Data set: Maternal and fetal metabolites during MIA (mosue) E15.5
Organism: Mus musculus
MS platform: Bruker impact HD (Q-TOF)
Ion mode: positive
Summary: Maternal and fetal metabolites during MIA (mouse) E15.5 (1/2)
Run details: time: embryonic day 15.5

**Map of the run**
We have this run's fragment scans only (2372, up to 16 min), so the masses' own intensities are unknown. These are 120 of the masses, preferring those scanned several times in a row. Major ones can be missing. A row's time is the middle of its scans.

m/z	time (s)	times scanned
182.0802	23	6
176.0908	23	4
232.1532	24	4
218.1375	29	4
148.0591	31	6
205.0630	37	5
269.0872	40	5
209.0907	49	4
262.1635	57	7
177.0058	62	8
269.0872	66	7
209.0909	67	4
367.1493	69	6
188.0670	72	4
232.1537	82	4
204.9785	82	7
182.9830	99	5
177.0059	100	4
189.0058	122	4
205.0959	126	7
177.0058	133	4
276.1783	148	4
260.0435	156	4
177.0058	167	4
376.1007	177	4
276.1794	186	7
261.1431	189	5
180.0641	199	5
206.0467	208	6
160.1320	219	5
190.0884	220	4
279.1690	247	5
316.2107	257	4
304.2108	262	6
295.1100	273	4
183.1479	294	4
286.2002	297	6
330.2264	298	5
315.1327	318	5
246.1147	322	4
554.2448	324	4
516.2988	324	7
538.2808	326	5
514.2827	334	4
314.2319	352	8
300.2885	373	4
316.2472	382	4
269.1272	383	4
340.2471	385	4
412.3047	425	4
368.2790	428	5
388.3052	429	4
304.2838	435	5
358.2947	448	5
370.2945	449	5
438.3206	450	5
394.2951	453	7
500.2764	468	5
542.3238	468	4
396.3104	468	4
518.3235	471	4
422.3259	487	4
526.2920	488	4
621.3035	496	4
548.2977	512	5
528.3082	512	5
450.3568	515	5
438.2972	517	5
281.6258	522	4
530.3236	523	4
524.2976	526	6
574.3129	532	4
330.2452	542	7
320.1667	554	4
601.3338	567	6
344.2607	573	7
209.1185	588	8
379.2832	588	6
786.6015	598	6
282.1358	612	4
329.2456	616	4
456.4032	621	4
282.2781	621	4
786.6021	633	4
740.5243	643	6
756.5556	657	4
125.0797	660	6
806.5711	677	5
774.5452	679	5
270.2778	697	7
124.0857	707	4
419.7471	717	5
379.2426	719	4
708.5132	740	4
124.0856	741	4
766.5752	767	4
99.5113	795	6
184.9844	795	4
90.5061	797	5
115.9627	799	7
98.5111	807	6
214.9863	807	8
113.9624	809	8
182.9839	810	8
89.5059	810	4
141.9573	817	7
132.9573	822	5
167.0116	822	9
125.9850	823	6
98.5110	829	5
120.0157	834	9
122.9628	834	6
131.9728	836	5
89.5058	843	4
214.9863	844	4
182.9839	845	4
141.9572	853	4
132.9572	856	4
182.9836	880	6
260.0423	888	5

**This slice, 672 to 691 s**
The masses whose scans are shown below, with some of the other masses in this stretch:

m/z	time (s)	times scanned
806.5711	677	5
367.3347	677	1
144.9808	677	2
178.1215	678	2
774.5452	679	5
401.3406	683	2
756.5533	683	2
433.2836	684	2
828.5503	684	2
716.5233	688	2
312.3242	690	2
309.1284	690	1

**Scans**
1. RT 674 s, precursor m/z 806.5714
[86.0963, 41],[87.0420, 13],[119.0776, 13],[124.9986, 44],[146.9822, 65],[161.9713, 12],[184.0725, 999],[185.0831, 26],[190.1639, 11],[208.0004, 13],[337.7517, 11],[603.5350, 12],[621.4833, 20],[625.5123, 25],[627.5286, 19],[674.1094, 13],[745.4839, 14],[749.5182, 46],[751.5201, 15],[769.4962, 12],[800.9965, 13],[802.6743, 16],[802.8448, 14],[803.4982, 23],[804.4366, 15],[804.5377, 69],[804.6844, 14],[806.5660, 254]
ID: Likely formula C46H80NO8P ([M+H]+, ion C46H81NO8P+). Confidence 0.89.
Peaks: 806.5660 C46H81NO8P+ precursor | 184.0725 C5H15NO4P+ | 146.9822 C4H4O4P+ | 124.9986 C2H6O4P+ | 86.0963 C5H12N+

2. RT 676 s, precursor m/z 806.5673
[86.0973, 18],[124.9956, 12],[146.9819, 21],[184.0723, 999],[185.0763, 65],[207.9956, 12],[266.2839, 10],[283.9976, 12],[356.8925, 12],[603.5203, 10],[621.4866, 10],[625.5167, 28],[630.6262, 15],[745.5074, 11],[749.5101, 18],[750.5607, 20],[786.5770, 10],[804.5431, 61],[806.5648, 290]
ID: Likely formula C46H80NO8P ([M+H]+, ion C46H81NO8P+). Confidence 0.92. Class: Glycerophospholipids.
Peaks: 806.5648 C46H81NO8P+ precursor | 184.0723 C5H15NO4P+

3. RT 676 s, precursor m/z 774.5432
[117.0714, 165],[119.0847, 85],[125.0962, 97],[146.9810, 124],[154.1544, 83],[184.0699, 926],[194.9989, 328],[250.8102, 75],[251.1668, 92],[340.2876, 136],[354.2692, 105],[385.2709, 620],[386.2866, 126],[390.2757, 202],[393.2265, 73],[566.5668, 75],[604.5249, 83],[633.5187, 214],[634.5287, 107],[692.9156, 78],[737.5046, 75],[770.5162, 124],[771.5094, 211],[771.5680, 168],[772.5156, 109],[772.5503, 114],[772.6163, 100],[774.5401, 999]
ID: Best ion formula, uncertain: C45H77NO7P+.

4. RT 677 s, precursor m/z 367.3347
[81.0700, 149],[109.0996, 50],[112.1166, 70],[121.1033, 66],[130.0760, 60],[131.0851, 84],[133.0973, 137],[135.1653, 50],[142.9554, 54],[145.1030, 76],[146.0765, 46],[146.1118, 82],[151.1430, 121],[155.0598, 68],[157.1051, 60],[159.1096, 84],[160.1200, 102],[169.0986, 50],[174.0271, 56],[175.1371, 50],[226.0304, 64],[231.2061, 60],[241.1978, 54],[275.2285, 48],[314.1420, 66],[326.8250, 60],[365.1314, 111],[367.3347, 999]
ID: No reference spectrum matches. Formula: undetermined. Fragments with one fitting formula: 131.0851 C10H11+, 81.0700 C6H9+.

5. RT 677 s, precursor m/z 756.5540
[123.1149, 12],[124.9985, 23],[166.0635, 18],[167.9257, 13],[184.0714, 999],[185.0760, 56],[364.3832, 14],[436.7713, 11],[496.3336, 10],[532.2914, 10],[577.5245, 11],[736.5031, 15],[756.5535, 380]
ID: PC 34:3, C42H78NO8P, [M+H]+; phosphatidylcholine by its class-specific fragments.
Peaks: 756.5535 C42H79NO8P+ precursor | 184.0714 C5H15NO4P+

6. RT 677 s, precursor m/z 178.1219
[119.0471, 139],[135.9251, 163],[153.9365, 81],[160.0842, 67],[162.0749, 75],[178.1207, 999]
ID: Best ion formula, uncertain: C11H16NO+. This scan alone may not settle the call.

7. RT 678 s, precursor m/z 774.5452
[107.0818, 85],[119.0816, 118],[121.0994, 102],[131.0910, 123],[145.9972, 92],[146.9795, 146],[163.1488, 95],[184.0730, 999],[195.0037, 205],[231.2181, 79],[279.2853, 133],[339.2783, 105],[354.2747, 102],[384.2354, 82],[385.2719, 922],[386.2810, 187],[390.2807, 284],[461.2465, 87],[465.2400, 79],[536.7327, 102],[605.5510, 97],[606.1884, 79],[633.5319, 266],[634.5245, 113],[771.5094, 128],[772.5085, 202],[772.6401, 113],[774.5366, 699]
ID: Best ion formula, uncertain: C45H77NO7P+. Confidence 0.59.
Peaks: 774.5366 C45H77NO7P+ precursor | 633.5319 C40H74O3P+ | 465.2400 C25H38O6P+ | 385.2719 C25H37O3+ | 195.0037 C5H8O6P+ | 121.0994 C9H13+

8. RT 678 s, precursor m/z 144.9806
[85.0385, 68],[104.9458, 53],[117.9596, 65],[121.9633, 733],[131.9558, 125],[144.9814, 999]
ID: Reads as inorganic or metal-containing ion. This scan alone may not settle the call. Confidence 0.72.

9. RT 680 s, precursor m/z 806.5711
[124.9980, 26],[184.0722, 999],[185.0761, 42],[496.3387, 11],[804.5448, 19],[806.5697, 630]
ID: [M+H]+ of PC 38:6, C46H80NO8P (rule-based lipid annotation).
Peaks: 806.5697 C46H81NO8P+ precursor | 184.0722 C5H15NO4P+

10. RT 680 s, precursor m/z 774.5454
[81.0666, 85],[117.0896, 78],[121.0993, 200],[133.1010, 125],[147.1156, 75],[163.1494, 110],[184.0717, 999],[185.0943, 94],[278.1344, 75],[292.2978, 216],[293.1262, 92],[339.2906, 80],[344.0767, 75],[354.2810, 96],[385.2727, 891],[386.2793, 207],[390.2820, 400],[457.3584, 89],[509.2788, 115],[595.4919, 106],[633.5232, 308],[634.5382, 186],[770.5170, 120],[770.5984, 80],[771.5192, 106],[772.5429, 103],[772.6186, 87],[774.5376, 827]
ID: Best ion formula, uncertain: C45H77NO7P+. Confidence 0.75.
Peaks: 774.5376 C45H77NO7P+ precursor | 633.5232 C43H69O3+ | 385.2727 C25H37O3+ | 293.1262 C16H22O3P+ | 292.2978 C20H38N+ | 185.0943 C13H13O+ | 184.0717 C5H15NO4P+ | 147.1156 C11H15+ | 133.1010 C10H13+ | 121.0993 C9H13+ | 117.0896 C6H13O2+

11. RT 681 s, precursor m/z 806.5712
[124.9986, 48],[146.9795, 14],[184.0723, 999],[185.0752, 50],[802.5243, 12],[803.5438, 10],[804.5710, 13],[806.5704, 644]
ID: Lipid: PC 38:6 (C46H80NO8P, [M+H]+). Sum composition; the individual chains are not resolved.
Peaks: 806.5704 C46H81NO8P+ precursor | 184.0723 C5H15NO4P+ | 124.9986 C2H6O4P+

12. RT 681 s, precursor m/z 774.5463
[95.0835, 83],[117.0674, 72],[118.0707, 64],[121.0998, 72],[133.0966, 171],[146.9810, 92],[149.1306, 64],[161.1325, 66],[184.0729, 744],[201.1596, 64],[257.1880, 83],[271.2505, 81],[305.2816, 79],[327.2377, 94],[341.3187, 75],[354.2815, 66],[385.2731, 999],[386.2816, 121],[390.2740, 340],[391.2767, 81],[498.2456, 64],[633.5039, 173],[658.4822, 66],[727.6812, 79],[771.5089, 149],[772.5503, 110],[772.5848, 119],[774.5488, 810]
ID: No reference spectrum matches. Formula: undetermined. Fragments with one fitting formula: 161.1325 C12H17+.

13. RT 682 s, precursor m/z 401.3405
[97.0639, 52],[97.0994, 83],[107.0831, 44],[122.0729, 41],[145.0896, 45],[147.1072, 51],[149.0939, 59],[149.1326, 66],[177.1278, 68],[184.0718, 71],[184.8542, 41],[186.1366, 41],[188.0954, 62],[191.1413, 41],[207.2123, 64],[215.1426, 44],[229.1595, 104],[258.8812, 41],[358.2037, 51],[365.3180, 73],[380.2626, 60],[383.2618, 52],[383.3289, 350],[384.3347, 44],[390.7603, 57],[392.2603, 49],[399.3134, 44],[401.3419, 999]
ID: Likely formula C27H44O2 ([M+H]+, ion C27H45O2+).

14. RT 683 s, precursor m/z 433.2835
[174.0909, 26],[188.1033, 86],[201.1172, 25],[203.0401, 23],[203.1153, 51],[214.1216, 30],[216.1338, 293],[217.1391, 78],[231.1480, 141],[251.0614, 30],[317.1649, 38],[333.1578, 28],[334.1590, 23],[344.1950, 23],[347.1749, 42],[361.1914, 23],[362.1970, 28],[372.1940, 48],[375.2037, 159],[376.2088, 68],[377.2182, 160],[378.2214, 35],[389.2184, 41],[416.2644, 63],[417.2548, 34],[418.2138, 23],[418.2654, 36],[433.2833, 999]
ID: Composition C28H37N2O2+; not identified further. Confidence 0.95.
Peaks: 433.2833 C28H37N2O2+ precursor | 389.2184 C25H29N2O2+ loss of C3H8 | 377.2182 C24H29N2O2+ loss of C4H8 | 375.2037 C24H27N2O2+ loss of C4H10 | 347.1749 C22H23N2O2+ loss of C6H14 | 333.1578 C21H21N2O2+ | 317.1649 C21H21N2O+ | 231.1480 C14H19N2O+ | 214.1216 C14H16NO+ | 203.1153 C12H15N2O+ | 174.0909 C11H12NO+

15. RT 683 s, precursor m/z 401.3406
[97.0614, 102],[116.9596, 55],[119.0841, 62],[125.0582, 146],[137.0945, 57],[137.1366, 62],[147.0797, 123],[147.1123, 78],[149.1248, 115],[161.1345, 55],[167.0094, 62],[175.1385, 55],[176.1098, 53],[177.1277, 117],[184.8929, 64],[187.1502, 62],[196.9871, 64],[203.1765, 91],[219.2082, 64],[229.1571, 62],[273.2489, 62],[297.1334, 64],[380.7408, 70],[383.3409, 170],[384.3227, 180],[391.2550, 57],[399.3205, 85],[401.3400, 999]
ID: Best ion formula, uncertain: C27H45O2+.

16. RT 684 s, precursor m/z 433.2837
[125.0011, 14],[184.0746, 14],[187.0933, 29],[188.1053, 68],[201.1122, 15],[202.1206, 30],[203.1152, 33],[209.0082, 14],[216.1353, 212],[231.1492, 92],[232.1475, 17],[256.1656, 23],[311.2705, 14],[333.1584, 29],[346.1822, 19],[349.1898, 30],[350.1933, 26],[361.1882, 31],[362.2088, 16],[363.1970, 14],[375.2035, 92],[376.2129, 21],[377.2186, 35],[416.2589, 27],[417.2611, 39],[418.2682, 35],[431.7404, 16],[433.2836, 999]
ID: [M+H]+ of C28H36N2O2; best candidate, uncertain: CCOc1ccc2c(c1)C(C)=CC(C)(C)N2c1cc(OCC)cc2c1NC(C)(C)C=C2C. Confidence 0.67.
Ranked candidates for C28H36N2O2 [M+H]+: 0.67 CCOc1ccc2c(c1)C(C)=CC(C)(C)N2c1cc(OCC)cc2c1NC(C)(C)C=C2C | 0.33 none of these
Peaks: 433.2836 C28H37N2O2+ precursor | 377.2186 C24H29N2O2+ loss of C4H8 | 375.2035 C24H27N2O2+ loss of C4H10 | 362.2088 C24H28NO2+ loss of C4H9N | 361.1882 C23H25N2O2+ loss of C5H12 | 349.1898 C22H25N2O2+ loss of C6H12 | 333.1584 C21H21N2O2+ | 256.1656 C17H22NO+ | 231.1492 C14H19N2O+ | 216.1353 C14H18NO+ | 203.1152 C12H15N2O+ | 202.1206 C13H16NO+ | 188.1053 C12H14NO+ | 184.0746 C12H10NO+

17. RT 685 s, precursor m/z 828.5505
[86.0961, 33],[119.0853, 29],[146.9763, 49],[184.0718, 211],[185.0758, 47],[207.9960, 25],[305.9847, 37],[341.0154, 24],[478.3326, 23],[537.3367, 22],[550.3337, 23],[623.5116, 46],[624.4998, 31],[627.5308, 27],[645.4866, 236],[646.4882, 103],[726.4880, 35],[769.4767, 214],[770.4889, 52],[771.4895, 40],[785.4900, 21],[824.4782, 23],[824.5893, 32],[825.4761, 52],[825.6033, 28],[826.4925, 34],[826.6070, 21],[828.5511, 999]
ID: Likely the lipid PC 38:6 (C46H80NO8P, [M+Na]+). Confidence 0.75.
Peaks: 828.5511 C46H80NNaO8P+ precursor | 771.4895 C43H73NaO8P+ loss of C3H7N | 769.4767 C43H71NaO8P+ loss of C3H9N | 645.4866 C43H65O4+ | 207.9960 C3H8NNaO6P+ | 119.0853 C9H11+ | 86.0961 C5H12N+

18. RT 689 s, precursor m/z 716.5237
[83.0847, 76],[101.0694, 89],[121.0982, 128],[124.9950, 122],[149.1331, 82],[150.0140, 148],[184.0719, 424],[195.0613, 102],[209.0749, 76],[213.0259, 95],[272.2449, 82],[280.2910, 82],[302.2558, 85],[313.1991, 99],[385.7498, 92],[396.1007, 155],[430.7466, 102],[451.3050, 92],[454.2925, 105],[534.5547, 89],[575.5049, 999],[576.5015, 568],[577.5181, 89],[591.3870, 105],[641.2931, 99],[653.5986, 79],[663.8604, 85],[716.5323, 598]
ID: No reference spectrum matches. Formula: undetermined. Mass differences fit C2H8NO4P to 575.5049. Fragments with one fitting formula: 101.0694 C4H9N2O+, 83.0847 C6H11+.

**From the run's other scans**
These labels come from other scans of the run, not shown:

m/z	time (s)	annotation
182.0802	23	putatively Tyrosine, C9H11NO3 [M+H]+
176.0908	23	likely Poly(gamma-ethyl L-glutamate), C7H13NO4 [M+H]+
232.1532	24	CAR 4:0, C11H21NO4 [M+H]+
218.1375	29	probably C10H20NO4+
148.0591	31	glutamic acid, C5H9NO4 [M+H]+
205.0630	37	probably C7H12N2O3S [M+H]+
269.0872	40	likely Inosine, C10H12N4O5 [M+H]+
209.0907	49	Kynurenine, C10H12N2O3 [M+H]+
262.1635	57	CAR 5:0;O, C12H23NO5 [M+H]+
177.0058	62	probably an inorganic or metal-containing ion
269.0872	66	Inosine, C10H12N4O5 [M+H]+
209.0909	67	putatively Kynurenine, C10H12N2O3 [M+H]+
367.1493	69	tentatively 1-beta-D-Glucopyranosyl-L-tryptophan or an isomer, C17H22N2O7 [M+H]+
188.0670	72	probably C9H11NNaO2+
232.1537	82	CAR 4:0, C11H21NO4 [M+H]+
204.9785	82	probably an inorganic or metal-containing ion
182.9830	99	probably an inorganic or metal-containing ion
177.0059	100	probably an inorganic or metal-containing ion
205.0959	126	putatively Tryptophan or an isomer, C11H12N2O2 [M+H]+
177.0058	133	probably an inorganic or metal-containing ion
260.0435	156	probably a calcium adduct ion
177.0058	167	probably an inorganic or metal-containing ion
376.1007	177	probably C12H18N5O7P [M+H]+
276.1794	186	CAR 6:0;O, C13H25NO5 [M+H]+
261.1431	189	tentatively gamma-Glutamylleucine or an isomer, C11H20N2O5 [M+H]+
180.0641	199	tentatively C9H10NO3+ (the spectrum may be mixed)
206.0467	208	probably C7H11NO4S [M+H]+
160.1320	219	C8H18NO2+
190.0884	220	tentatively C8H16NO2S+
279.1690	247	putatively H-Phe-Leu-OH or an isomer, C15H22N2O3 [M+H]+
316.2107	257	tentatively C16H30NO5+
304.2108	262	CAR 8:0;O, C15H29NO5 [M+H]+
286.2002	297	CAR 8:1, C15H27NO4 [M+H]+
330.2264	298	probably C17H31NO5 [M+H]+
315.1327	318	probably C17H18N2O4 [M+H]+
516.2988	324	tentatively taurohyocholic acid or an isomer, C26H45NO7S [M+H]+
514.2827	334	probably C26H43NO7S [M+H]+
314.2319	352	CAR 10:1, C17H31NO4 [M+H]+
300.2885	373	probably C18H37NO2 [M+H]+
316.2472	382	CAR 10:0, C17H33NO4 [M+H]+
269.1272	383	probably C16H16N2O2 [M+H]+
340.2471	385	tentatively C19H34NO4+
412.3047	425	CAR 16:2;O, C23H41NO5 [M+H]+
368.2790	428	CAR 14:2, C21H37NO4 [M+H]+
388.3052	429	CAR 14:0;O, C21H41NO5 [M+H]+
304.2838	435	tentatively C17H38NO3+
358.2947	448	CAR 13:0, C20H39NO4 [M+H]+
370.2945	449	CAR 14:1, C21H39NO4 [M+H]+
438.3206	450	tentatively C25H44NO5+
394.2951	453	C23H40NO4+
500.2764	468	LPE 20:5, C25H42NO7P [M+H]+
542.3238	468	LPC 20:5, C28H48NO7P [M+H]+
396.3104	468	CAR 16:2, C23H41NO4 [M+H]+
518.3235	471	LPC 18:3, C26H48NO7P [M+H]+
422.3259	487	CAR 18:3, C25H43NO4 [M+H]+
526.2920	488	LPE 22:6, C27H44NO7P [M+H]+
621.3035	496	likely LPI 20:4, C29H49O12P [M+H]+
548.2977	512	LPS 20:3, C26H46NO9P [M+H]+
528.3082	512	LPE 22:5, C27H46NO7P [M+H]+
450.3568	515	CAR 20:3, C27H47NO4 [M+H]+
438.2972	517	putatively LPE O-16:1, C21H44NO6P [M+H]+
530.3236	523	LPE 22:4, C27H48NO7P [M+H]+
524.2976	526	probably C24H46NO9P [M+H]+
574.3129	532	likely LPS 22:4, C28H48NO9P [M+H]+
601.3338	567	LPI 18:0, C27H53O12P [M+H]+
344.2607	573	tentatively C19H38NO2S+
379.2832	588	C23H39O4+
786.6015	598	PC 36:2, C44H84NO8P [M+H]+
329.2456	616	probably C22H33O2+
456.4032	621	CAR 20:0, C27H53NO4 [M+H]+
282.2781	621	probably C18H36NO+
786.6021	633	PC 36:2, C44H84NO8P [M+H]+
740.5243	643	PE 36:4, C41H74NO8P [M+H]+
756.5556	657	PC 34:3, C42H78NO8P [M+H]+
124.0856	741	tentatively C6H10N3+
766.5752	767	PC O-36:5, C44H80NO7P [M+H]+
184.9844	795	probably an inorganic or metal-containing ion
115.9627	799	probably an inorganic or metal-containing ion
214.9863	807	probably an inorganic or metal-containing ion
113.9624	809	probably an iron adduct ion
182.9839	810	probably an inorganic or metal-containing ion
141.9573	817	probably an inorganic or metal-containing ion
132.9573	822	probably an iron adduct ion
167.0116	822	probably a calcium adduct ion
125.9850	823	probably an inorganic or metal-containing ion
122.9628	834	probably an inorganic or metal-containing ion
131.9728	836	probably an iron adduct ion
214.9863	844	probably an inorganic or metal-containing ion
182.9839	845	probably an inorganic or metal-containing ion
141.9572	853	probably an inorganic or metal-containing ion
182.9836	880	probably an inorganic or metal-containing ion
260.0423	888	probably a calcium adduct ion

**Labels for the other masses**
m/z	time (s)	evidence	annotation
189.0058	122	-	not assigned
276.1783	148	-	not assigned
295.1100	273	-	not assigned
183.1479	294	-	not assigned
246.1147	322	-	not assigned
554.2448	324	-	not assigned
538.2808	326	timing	probably [M+Na]+ of the molecule that gives 516.2988 (tentatively taurohyocholic acid or an isomer)
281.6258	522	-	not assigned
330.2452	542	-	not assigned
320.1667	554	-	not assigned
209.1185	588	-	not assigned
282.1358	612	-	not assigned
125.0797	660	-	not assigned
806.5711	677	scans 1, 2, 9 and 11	PC 38:6, C46H80NO8P [M+H]+
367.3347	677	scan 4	not assigned
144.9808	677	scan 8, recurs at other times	probably an inorganic or metal-containing ion (perhaps background, or a peak's tail)
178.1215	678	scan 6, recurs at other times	tentatively C11H16NO+ (perhaps background, or a peak's tail)
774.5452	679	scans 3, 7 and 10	tentatively C45H77NO7P+
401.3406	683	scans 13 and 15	probably C27H44O2 [M+H]+
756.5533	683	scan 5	PC 34:3, C42H78NO8P [M+H]+
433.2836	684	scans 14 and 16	tentatively CCOc1ccc2c(c1)C(C)=CC(C)(C)N2c1cc(OCC)cc2c1NC(C)(C)C=C2C, C28H36N2O2 [M+H]+, usually a lab contaminant
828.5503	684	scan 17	likely PC 38:6, C46H80NO8P [M+Na]+
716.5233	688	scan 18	not assigned
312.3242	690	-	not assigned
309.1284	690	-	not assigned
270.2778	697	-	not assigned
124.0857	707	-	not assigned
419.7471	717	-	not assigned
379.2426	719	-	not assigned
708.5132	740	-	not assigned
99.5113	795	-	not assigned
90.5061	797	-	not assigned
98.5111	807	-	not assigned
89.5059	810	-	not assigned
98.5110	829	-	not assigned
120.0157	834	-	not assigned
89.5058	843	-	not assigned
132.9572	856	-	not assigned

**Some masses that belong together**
- At 324 s, 2 masses probably come from one molecule, tentatively taurohyocholic acid or an isomer (C26H45NO7S): 516.2988 [M+H]+ and 538.2808 [M+Na]+.